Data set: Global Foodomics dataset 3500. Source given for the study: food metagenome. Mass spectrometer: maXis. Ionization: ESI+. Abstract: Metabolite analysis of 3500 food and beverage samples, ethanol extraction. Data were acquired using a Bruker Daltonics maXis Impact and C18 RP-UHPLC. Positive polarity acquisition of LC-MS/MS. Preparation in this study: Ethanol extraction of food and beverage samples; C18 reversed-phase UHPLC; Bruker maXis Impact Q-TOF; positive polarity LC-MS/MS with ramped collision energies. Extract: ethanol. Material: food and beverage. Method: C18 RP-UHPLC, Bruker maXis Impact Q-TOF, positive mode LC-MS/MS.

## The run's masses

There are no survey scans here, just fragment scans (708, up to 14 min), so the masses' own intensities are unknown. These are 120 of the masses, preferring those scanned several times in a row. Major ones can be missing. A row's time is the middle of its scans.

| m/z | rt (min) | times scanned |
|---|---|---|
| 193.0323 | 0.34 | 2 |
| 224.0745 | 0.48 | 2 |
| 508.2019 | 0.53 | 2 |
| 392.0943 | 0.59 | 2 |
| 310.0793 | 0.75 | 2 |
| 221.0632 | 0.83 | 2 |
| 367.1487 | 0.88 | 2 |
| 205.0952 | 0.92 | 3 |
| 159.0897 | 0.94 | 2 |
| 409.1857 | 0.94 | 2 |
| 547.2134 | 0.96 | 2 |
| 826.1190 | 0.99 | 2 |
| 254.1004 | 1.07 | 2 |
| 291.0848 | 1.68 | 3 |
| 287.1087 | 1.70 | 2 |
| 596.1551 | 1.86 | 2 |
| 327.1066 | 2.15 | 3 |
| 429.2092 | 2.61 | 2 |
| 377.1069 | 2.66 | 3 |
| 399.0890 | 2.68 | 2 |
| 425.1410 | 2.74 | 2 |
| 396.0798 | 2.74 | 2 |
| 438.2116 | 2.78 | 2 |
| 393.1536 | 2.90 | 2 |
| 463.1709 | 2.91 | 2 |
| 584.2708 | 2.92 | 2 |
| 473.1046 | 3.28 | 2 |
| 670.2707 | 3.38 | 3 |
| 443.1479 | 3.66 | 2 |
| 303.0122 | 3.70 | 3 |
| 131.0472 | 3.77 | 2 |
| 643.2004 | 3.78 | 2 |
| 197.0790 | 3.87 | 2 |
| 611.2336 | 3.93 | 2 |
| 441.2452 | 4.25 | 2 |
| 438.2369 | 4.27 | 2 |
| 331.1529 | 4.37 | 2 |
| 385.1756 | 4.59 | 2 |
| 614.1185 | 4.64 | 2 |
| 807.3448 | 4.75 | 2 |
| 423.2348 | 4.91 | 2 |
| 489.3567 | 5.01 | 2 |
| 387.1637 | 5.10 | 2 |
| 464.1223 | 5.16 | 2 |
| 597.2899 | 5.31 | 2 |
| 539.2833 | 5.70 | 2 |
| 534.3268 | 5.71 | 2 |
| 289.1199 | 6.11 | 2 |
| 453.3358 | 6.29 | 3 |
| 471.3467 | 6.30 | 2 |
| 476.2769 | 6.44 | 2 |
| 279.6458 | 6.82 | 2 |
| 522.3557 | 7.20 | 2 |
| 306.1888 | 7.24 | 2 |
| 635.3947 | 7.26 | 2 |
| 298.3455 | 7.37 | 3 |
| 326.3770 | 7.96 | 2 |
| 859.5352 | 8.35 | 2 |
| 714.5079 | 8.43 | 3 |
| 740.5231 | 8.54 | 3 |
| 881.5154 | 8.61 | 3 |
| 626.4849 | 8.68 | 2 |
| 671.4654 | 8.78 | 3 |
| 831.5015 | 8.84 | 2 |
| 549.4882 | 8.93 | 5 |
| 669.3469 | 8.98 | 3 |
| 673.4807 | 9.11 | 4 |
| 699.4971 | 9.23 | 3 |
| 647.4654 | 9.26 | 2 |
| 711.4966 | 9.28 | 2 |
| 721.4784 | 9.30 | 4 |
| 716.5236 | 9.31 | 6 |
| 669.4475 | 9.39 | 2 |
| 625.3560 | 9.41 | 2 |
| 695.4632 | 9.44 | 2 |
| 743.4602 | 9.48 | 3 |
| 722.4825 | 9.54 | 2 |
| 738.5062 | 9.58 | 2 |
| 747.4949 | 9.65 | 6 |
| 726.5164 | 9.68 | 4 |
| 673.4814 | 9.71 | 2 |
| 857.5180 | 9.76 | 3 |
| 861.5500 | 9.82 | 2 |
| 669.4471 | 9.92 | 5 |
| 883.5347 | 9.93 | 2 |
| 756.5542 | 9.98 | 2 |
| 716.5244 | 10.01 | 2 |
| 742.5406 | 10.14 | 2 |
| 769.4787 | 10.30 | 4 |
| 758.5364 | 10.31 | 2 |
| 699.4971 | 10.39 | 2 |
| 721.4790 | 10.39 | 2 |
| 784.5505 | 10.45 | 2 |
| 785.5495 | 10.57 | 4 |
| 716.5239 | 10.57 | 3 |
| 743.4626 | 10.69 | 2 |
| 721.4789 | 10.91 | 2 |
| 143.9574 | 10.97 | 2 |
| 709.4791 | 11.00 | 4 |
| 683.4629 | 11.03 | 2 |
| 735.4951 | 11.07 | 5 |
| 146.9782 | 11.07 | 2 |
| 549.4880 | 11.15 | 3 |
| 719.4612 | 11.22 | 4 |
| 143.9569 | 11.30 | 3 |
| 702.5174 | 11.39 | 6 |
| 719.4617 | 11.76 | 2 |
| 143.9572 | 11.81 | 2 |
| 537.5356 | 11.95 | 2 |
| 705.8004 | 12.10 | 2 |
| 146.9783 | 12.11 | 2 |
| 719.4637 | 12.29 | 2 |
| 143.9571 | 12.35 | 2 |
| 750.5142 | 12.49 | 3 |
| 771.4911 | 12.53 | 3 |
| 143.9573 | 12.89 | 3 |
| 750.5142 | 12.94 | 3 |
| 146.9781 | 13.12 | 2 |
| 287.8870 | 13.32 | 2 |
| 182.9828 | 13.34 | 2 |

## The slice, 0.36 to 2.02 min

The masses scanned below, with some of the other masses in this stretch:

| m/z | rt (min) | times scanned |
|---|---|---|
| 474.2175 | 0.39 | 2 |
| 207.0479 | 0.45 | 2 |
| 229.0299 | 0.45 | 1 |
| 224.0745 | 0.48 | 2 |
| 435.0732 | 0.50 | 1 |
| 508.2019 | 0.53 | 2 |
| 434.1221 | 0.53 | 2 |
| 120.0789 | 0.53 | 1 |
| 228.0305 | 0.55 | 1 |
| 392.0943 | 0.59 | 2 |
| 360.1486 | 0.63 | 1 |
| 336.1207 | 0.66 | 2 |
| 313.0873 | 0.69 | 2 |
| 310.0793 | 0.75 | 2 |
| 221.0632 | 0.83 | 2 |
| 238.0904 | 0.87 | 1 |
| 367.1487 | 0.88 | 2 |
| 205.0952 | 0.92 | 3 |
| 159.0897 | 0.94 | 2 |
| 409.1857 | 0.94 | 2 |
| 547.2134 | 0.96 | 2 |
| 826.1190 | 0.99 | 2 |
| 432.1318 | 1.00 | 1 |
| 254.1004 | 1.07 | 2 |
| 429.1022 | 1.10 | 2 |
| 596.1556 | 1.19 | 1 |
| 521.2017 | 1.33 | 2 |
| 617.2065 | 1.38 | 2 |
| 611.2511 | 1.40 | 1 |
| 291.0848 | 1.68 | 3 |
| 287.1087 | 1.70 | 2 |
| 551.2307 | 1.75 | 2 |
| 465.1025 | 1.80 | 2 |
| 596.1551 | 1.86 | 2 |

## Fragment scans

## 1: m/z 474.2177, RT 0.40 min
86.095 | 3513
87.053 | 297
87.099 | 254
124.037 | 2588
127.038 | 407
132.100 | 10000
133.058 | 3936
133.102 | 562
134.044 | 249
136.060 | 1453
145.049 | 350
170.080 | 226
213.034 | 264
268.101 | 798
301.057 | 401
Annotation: C19H32N5O9+; most likely C19H31N5O9 as [M+H]+. No structure assigned. Likely class: Polypeptides. A better scan would help confirm this.
Peak assignments: 86.095 C5H12N+; 124.037 C6H6NO2+; 127.038 C6H7O3+; 132.100 C6H14NO2+
Ranked candidates for C19H31N5O9 [M+H]+: CC(C)C(N)C(=O)NC(CC(=O)O)C(=O)NCC(=O)N1CCCC1C(=O)NC(CO)C(=O)O (in silico): 14%; not listed: 86%

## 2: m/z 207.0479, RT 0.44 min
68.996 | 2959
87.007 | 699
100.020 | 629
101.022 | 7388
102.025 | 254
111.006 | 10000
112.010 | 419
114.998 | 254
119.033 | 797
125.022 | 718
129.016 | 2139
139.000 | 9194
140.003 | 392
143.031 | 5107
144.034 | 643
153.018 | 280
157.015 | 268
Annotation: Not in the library, but it fragments like Citric acid (O=C(O)CC(O)(CC(=O)O)C(=O)O) offset by +14.0157 = +CH2. (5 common, 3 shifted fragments) Ion C7H11O7+, neutral C7H10O7. The formula is firmer than the structure.
Peak assignments: 68.996 C3HO2+; 87.007 C3H3O3+; 101.022 C4H5O3+; 111.006 C5H3O3+; 125.022 C6H5O3+; 129.016 C5H5O4+ (C2H6O3 lost); 143.031 C6H7O4+ (CH2O2 + H2O lost); 153.018 C7H5O4+ (3 H2O lost)

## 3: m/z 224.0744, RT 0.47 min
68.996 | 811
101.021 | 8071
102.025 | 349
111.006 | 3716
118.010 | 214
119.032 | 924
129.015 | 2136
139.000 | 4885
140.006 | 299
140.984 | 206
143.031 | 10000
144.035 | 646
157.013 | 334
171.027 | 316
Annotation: C7H14NO7+; most likely C7H10O7 as [M+NH4]+. No structure assigned. Likely class: Carboxylic acids and derivatives.
Peak assignments: 68.996 C3HO2+; 101.021 C4H5O3+; 111.006 C5H3O3+; 119.032 C4H7O4+; 129.015 C5H5O4+; 143.031 C6H7O4+
Ranked candidates for C7H10O7 [M+NH4]+: 3-Hydroxy-3-(methoxycarbonyl)pentanedioic acid, COC(=O)C(O)(CC(=O)O)CC(=O)O: 27%; 2-hydroxy-2-(2-methoxy-2-oxoethyl)butanedioic acid, COC(=O)CC(O)(CC(=O)O)C(=O)O: 7%; not listed: 66%

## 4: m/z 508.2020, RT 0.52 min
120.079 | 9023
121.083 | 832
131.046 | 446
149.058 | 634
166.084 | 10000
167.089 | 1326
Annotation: Best ion formula, uncertain: C21H34NO13+. Another ion of the same compound would help confirm this.
Peak assignments: 120.079 C8H10N+; 131.046 C9H7O+; 149.058 C9H9O2+; 166.084 C9H12NO2+

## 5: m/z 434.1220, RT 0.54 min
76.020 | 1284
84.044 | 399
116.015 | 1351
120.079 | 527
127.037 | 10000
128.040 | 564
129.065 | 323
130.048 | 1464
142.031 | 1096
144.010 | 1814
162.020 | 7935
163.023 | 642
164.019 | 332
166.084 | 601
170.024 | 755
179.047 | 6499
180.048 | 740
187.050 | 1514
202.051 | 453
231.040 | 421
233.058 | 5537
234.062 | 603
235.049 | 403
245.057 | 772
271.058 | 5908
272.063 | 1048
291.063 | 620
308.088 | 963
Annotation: C16H24N3O9S+; most likely C16H23N3O9S as [M+H]+. No structure assigned. Likely class: Carboxylic acids and derivatives.
Peak assignments: 76.020 C2H6NS+; 116.015 C4H6NOS+; 120.079 C8H10N+; 127.037 C6H7O3+; 130.048 C5H8NO3+; 142.031 C6H8NOS+; 144.010 C5H6NO2S+; 162.020 C5H8NO3S+; 166.084 C9H12NO2+; 170.024 C7H8NO2S+; 202.051 C8H12NO3S+; 231.040 C8H11N2O4S+

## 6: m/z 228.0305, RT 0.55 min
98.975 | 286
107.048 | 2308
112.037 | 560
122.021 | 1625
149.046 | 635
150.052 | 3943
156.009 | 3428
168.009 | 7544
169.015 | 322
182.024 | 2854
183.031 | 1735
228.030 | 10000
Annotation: C9H10NO4S+; most likely C9H9NO4S as [M+H]+. No structure assigned. Likely class: Benzothiazines.
Peak assignments: 107.048 C7H7O+; 112.037 C5H6NO2+; 122.021 C6H4NO2+; 150.052 C8H8NO2+ (CH2O2S lost); 156.009 C6H6NO2S+ (C3H4O2 lost); 168.009 C7H6NO2S+ (C2H4O2 lost); 182.024 C8H8NO2S+ (CH2O2 lost); 228.030 C9H10NO4S+ precursor
Ranked candidates for C9H9NO4S [M+H]+: O=C(O)C1CSc2cc(O)c(O)cc2N1 (in silico): 18%; O=C(O)C1CSc2c(O)ccc(O)c2N1 (in silico): 3%; not listed: 79%

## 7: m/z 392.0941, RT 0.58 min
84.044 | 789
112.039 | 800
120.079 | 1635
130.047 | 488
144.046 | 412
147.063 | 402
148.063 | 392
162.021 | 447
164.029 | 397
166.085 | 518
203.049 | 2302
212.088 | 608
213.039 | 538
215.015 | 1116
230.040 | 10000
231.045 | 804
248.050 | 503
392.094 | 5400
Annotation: C16H19NNaO9+; most likely C16H19NO9 as [M+Na]+. No structure assigned.
Peak assignments: 84.044 C4H6NO+; 112.039 C5H6NO2+; 120.079 C8H10N+; 147.063 C6H11O4+; 166.085 C9H12NO2+; 230.040 C10H9NNaO4+; 248.050 C10H11NNaO5+; 392.094 C16H19NNaO9+ precursor
Ranked candidates for C16H19NO9 [M+Na]+: O=C(O)CC1(OC2OC(CO)C(O)C(O)C2O)C(=O)Nc2ccccc21: 15%; not listed: 85%

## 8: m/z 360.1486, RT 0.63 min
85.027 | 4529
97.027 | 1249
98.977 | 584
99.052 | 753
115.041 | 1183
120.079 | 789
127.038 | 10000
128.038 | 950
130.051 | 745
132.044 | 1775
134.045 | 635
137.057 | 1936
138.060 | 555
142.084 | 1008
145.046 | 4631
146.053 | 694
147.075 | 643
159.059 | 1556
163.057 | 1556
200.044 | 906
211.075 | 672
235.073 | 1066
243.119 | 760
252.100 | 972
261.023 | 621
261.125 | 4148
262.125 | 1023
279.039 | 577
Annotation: Composition C12H26NO11+; not identified further.
Peak assignments: 85.027 C4H5O2+; 97.027 C5H5O2+; 127.038 C6H7O3+; 137.057 C8H9O2+; 145.046 C6H9O4+; 163.057 C6H11O5+; 262.125 C11H20NO6+

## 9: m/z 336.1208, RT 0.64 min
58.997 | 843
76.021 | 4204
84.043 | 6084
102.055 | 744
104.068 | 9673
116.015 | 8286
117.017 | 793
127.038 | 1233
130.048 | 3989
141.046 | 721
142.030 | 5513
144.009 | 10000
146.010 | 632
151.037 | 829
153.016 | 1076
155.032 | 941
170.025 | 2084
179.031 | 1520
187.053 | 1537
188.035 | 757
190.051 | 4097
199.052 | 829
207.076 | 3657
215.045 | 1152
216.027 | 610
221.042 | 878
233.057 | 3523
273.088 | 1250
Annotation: Likely Glutathione ethyl ester, CCOC(=O)CNC(=O)C(CS)NC(=O)CCC(N)C(=O)O or a close isomer (C12H21N3O6S, [M+H]+). Likely class: Carboxylic acids and derivatives.
Peak assignments: 76.021 C2H6NS+; 84.043 C4H6NO+; 102.055 C4H8NO2+; 104.068 C4H10NO2+; 116.015 C4H6NOS+; 127.038 C6H7O3+; 130.048 C5H8NO3+; 141.046 C6H9N2S+; 142.030 C6H8NOS+; 144.009 C5H6NO2S+; 151.037 C8H7O3+; 153.016 C7H5O4+; 155.032 C7H7O4+; 170.025 C7H8NO2S+; 179.031 C9H7O4+; 187.053 C7H11N2O2S+; 188.035 C7H10NO3S+; 190.051 C7H12NO3S+; 199.052 C8H11N2O2S+; 207.076 C7H15N2O3S+; 215.045 C8H11N2O3S+; 216.027 C3H10N3O6S+; 233.057 C8H13N2O4S+; 273.088 C11H17N2O4S+ (CH5NO2 lost)

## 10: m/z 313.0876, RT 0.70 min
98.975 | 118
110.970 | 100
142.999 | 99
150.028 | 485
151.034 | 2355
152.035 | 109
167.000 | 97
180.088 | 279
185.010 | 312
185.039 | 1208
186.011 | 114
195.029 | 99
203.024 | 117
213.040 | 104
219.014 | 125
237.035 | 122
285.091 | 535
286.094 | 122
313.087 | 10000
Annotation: C12H18NaO8+; most likely C12H18O8 as [M+Na]+. No structure assigned.
Peak assignments: 151.034 C6H8NaO3+; 185.039 C6H10NaO5+; 285.091 C11H18NaO7+ (CO lost); 313.087 C12H18NaO8+ precursor
Ranked candidates for C12H18O8 [M+Na]+: 2,5-dimethyl-4-hydroxy-3(2H)-furanone beta-glucopyranoside, CC1=C(OC2OC(CO)C(O)C(O)C2O)C(=O)C(C)O1: 46%; CC1=C(OC2OC(CO)C(O)C(O)C2O)OC(C)C1=O: 4%; not listed: 50%

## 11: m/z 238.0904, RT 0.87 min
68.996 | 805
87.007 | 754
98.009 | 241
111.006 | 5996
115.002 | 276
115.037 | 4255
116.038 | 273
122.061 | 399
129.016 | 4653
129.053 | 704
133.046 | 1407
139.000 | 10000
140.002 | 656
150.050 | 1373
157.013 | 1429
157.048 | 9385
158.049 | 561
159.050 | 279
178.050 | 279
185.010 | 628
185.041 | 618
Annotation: C8H16NO7+; most likely C8H12O7 as [M+NH4]+. No structure assigned. Likely class: Carboxylic acids and derivatives.
Peak assignments: 68.996 C3HO2+; 87.007 C3H3O3+; 111.006 C5H3O3+; 115.037 C5H7O3+; 129.016 C5H5O4+; 129.053 C6H9O3+; 157.013 C6H5O5+; 157.048 C7H9O4+; 185.041 C8H9O5+ (2 H2O + NH3 lost)
Ranked candidates for C8H12O7 [M+NH4]+: 2-(2-ethoxy-2-oxoethyl)-2-hydroxybutanedioic acid, CCOC(=O)CC(O)(CC(=O)O)C(=O)O: 24%; 3-ethoxycarbonyl-3-hydroxypentanedioic acid, CCOC(=O)C(O)(CC(=O)O)CC(=O)O: 6%; not listed: 70%

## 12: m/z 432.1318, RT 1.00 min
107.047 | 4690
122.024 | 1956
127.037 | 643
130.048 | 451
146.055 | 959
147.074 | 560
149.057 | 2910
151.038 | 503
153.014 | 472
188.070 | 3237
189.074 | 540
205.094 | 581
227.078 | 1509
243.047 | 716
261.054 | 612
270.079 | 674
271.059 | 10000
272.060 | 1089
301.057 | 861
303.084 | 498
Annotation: Unknown.

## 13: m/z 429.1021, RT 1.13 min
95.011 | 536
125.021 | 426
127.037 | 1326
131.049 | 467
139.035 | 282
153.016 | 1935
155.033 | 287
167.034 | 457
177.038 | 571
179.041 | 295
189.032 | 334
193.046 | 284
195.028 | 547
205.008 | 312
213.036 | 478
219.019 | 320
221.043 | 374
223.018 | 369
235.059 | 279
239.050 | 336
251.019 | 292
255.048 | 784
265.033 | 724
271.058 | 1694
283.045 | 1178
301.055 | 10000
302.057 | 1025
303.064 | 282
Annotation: Formula candidates: C19H17N4O8+ 0.10. Precursor loses C6H10O4 to 283.045.

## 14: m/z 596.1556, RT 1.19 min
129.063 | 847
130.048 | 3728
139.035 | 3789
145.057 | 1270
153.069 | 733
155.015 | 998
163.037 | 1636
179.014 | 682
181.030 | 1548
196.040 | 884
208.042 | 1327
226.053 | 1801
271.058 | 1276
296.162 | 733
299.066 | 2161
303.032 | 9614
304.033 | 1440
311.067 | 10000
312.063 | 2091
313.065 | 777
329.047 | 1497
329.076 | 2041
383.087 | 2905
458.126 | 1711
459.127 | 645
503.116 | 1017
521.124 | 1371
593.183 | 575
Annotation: C25H30N3O12S+; most likely C25H29N3O12S as [M+H]+. No structure assigned. Likely class: Carboxylic acids and derivatives.
Peak assignments: 129.063 C5H9N2O2+; 130.048 C5H8NO3+; 139.035 C2H7N2O5+; 145.057 C5H9N2O3+; 155.015 C7H7O2S+; 163.037 C9H7O3+; 179.014 C9H7O2S+; 196.040 C9H10NO2S+
Ranked candidates for C25H29N3O12S [M+H]+: NC(CCC(=O)NC(CSc1c(C2Oc3cc(O)cc(O)c3CC2O)ccc(O)c1O)C(=O)NCC(=O)O)C(=O)O (in silico): 9%; NC(CCC(=O)NC(CSc1cc(C2Oc3cc(O)cc(O)c3CC2O)cc(O)c1O)C(=O)NCC(=O)O)C(=O)O (in silico): 6%; not listed: 85%

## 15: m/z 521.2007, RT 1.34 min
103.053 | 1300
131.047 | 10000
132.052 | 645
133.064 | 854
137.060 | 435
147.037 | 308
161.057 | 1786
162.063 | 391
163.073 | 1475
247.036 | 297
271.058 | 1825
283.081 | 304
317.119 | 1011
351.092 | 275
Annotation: Composition C26H33O11+; not identified further.
Peak assignments: 103.053 C8H7+; 131.047 C9H7O+; 133.064 C9H9O+; 137.060 C8H9O2+; 161.057 C10H9O2+; 163.073 C10H11O2+; 271.058 C15H11O5+; 317.119 C14H21O8+

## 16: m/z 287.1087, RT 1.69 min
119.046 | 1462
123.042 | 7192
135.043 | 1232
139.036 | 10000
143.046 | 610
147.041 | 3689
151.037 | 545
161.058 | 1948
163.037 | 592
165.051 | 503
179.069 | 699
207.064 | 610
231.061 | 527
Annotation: Formula candidates: C11H20NaO7+ 0.41; C13H19O7+ 0.12.

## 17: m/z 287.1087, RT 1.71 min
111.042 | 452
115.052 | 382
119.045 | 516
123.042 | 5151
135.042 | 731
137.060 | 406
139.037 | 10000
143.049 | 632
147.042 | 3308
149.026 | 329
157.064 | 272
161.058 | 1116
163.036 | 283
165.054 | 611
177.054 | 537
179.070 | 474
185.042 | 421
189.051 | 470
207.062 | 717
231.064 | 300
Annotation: Formula candidates: C11H20NaO7+ 0.19; C13H19O7+ 0.13.

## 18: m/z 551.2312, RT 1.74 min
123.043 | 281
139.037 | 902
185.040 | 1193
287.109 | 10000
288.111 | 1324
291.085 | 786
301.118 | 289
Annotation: Best ion formula, uncertain: C22H40NaO14+.
Peak assignments: 139.037 C7H7O3+; 291.085 C15H15O6+

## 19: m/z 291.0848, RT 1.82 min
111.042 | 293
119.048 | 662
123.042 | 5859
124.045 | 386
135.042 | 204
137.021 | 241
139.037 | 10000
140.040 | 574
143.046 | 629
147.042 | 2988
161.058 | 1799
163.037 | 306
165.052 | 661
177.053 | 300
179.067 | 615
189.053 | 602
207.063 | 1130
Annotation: Neutral formula C15H14O6 ([M+H]+); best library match epicatechin, SMILES Oc1cc(O)c2c(c1)OC(c1ccc(O)c(O)c1)C(O)C2. Could also be 3`,4,4`,5,7-Pentahydroxyflavan (Oc1cc(O)c2c(c1)OC(c1ccc(O)c(O)c1)CC2O). Class: Phenylpropanoids and polyketides > Flavonoids.
Peak assignments: 111.042 C6H7O2+; 119.048 C8H7O+; 123.042 C7H7O2+; 135.042 C8H7O2+; 137.021 C7H5O3+; 139.037 C7H7O3+; 143.046 C10H7O+; 147.042 C9H7O2+; 161.058 C10H9O2+; 163.037 C9H7O3+; 165.052 C9H9O3+; 177.053 C10H9O3+; 179.067 C10H11O3+; 189.053 C11H9O3+; 207.063 C11H11O4+ (C4H4O2 lost)

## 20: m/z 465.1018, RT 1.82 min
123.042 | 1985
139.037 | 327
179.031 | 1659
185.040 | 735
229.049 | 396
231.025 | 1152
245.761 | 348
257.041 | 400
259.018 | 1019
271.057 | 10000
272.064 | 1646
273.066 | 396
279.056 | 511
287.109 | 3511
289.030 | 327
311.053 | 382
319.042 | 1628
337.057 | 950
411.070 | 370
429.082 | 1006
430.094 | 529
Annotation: Composition C21H21O12+; not identified further.
Peak assignments: 123.042 C7H7O2+; 179.031 C9H7O4+; 231.025 C12H7O5+; 259.018 C13H7O6+; 271.057 C15H11O5+; 319.042 C15H11O8+

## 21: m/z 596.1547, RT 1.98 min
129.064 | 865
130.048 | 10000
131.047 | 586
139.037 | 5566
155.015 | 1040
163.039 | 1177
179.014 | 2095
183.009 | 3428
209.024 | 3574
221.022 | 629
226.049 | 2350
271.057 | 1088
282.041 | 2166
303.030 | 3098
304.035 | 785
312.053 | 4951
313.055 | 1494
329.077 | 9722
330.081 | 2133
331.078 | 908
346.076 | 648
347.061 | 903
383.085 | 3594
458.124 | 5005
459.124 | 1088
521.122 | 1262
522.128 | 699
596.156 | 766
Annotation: C25H30N3O12S+; most likely C25H29N3O12S as [M+H]+. No structure assigned. Likely class: Carboxylic acids and derivatives.
Peak assignments: 129.064 C5H9N2O2+; 130.048 C5H8NO3+; 131.047 C9H7O+; 139.037 C7H7O3+; 155.015 C7H7O2S+; 179.014 C9H7O2S+; 183.009 C8H7O3S+; 209.024 C10H9O3S+
Ranked candidates for C25H29N3O12S [M+H]+: NC(CCC(=O)NC(CSc1cc(C2Oc3cc(O)cc(O)c3CC2O)cc(O)c1O)C(=O)NCC(=O)O)C(=O)O (in silico): 8%; NC(CCC(=O)NC(CSc1c(C2Oc3cc(O)cc(O)c3CC2O)ccc(O)c1O)C(=O)NCC(=O)O)C(=O)O (in silico): 7%; not listed: 85%

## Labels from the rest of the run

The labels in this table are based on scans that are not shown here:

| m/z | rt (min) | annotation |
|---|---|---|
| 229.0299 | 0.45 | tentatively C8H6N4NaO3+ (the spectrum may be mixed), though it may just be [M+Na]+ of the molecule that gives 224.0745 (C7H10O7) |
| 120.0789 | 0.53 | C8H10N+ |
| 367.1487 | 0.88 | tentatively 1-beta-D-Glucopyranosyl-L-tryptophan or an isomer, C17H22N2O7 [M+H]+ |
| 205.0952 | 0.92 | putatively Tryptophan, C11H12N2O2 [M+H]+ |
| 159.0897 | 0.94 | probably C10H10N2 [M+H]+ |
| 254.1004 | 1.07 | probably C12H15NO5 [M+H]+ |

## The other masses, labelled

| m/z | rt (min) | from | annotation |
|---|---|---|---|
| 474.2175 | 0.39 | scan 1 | probably C19H31N5O9 [M+H]+ |
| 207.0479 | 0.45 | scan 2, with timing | probably [M+H]+ of the molecule that gives 224.0745 (C7H10O7) |
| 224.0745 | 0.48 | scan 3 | probably C7H10O7 [M+NH4]+ |
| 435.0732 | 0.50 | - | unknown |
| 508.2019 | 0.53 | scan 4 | tentatively C21H34NO13+ |
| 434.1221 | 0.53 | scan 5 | probably C16H23N3O9S [M+H]+ |
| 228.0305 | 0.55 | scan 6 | probably C9H9NO4S [M+H]+ |
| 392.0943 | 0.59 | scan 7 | probably C16H19NO9 [M+Na]+ |
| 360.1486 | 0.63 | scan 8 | C12H26NO11+ |
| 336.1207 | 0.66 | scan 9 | likely Glutathione ethyl ester or an isomer, C12H21N3O6S [M+H]+ |
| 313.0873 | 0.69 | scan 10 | probably C12H18O8 [M+Na]+ |
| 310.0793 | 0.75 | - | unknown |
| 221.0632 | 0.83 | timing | probably [M+H]+ of the molecule that gives 238.0904 (C8H12O7) |
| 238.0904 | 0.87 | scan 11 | probably C8H12O7 [M+NH4]+ |
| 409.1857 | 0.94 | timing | probably [2M+H]+ of the molecule that gives 205.0952 (putatively Tryptophan) |
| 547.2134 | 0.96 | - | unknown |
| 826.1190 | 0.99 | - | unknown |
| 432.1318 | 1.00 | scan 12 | unknown |
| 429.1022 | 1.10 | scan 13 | unknown |
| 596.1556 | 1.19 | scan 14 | probably C25H29N3O12S [M+H]+ |
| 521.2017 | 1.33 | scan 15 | C26H33O11+ |
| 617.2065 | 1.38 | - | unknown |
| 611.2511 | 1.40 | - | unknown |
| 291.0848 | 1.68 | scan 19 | putatively epicatechin or an isomer, C15H14O6 [M+H]+ |
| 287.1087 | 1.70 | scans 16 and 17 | unknown |
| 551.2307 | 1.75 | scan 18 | tentatively C22H40NaO14+ |
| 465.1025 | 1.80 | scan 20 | C21H21O12+ |
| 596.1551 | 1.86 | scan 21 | probably C25H29N3O12S [M+H]+ |

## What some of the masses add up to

- At 0.48 min, 2 masses probably come from one molecule, C7H10O7: 224.0745 [M+NH4]+ and 207.0479 [M+H]+.
- At 0.87 min, 2 masses probably come from one molecule, C8H12O7: 238.0904 [M+NH4]+ and 221.0632 [M+H]+.
- At 0.92 min, 2 masses probably come from one molecule, putatively Tryptophan (C11H12N2O2): 205.0952 [M+H]+ and 409.1857 [2M+H]+.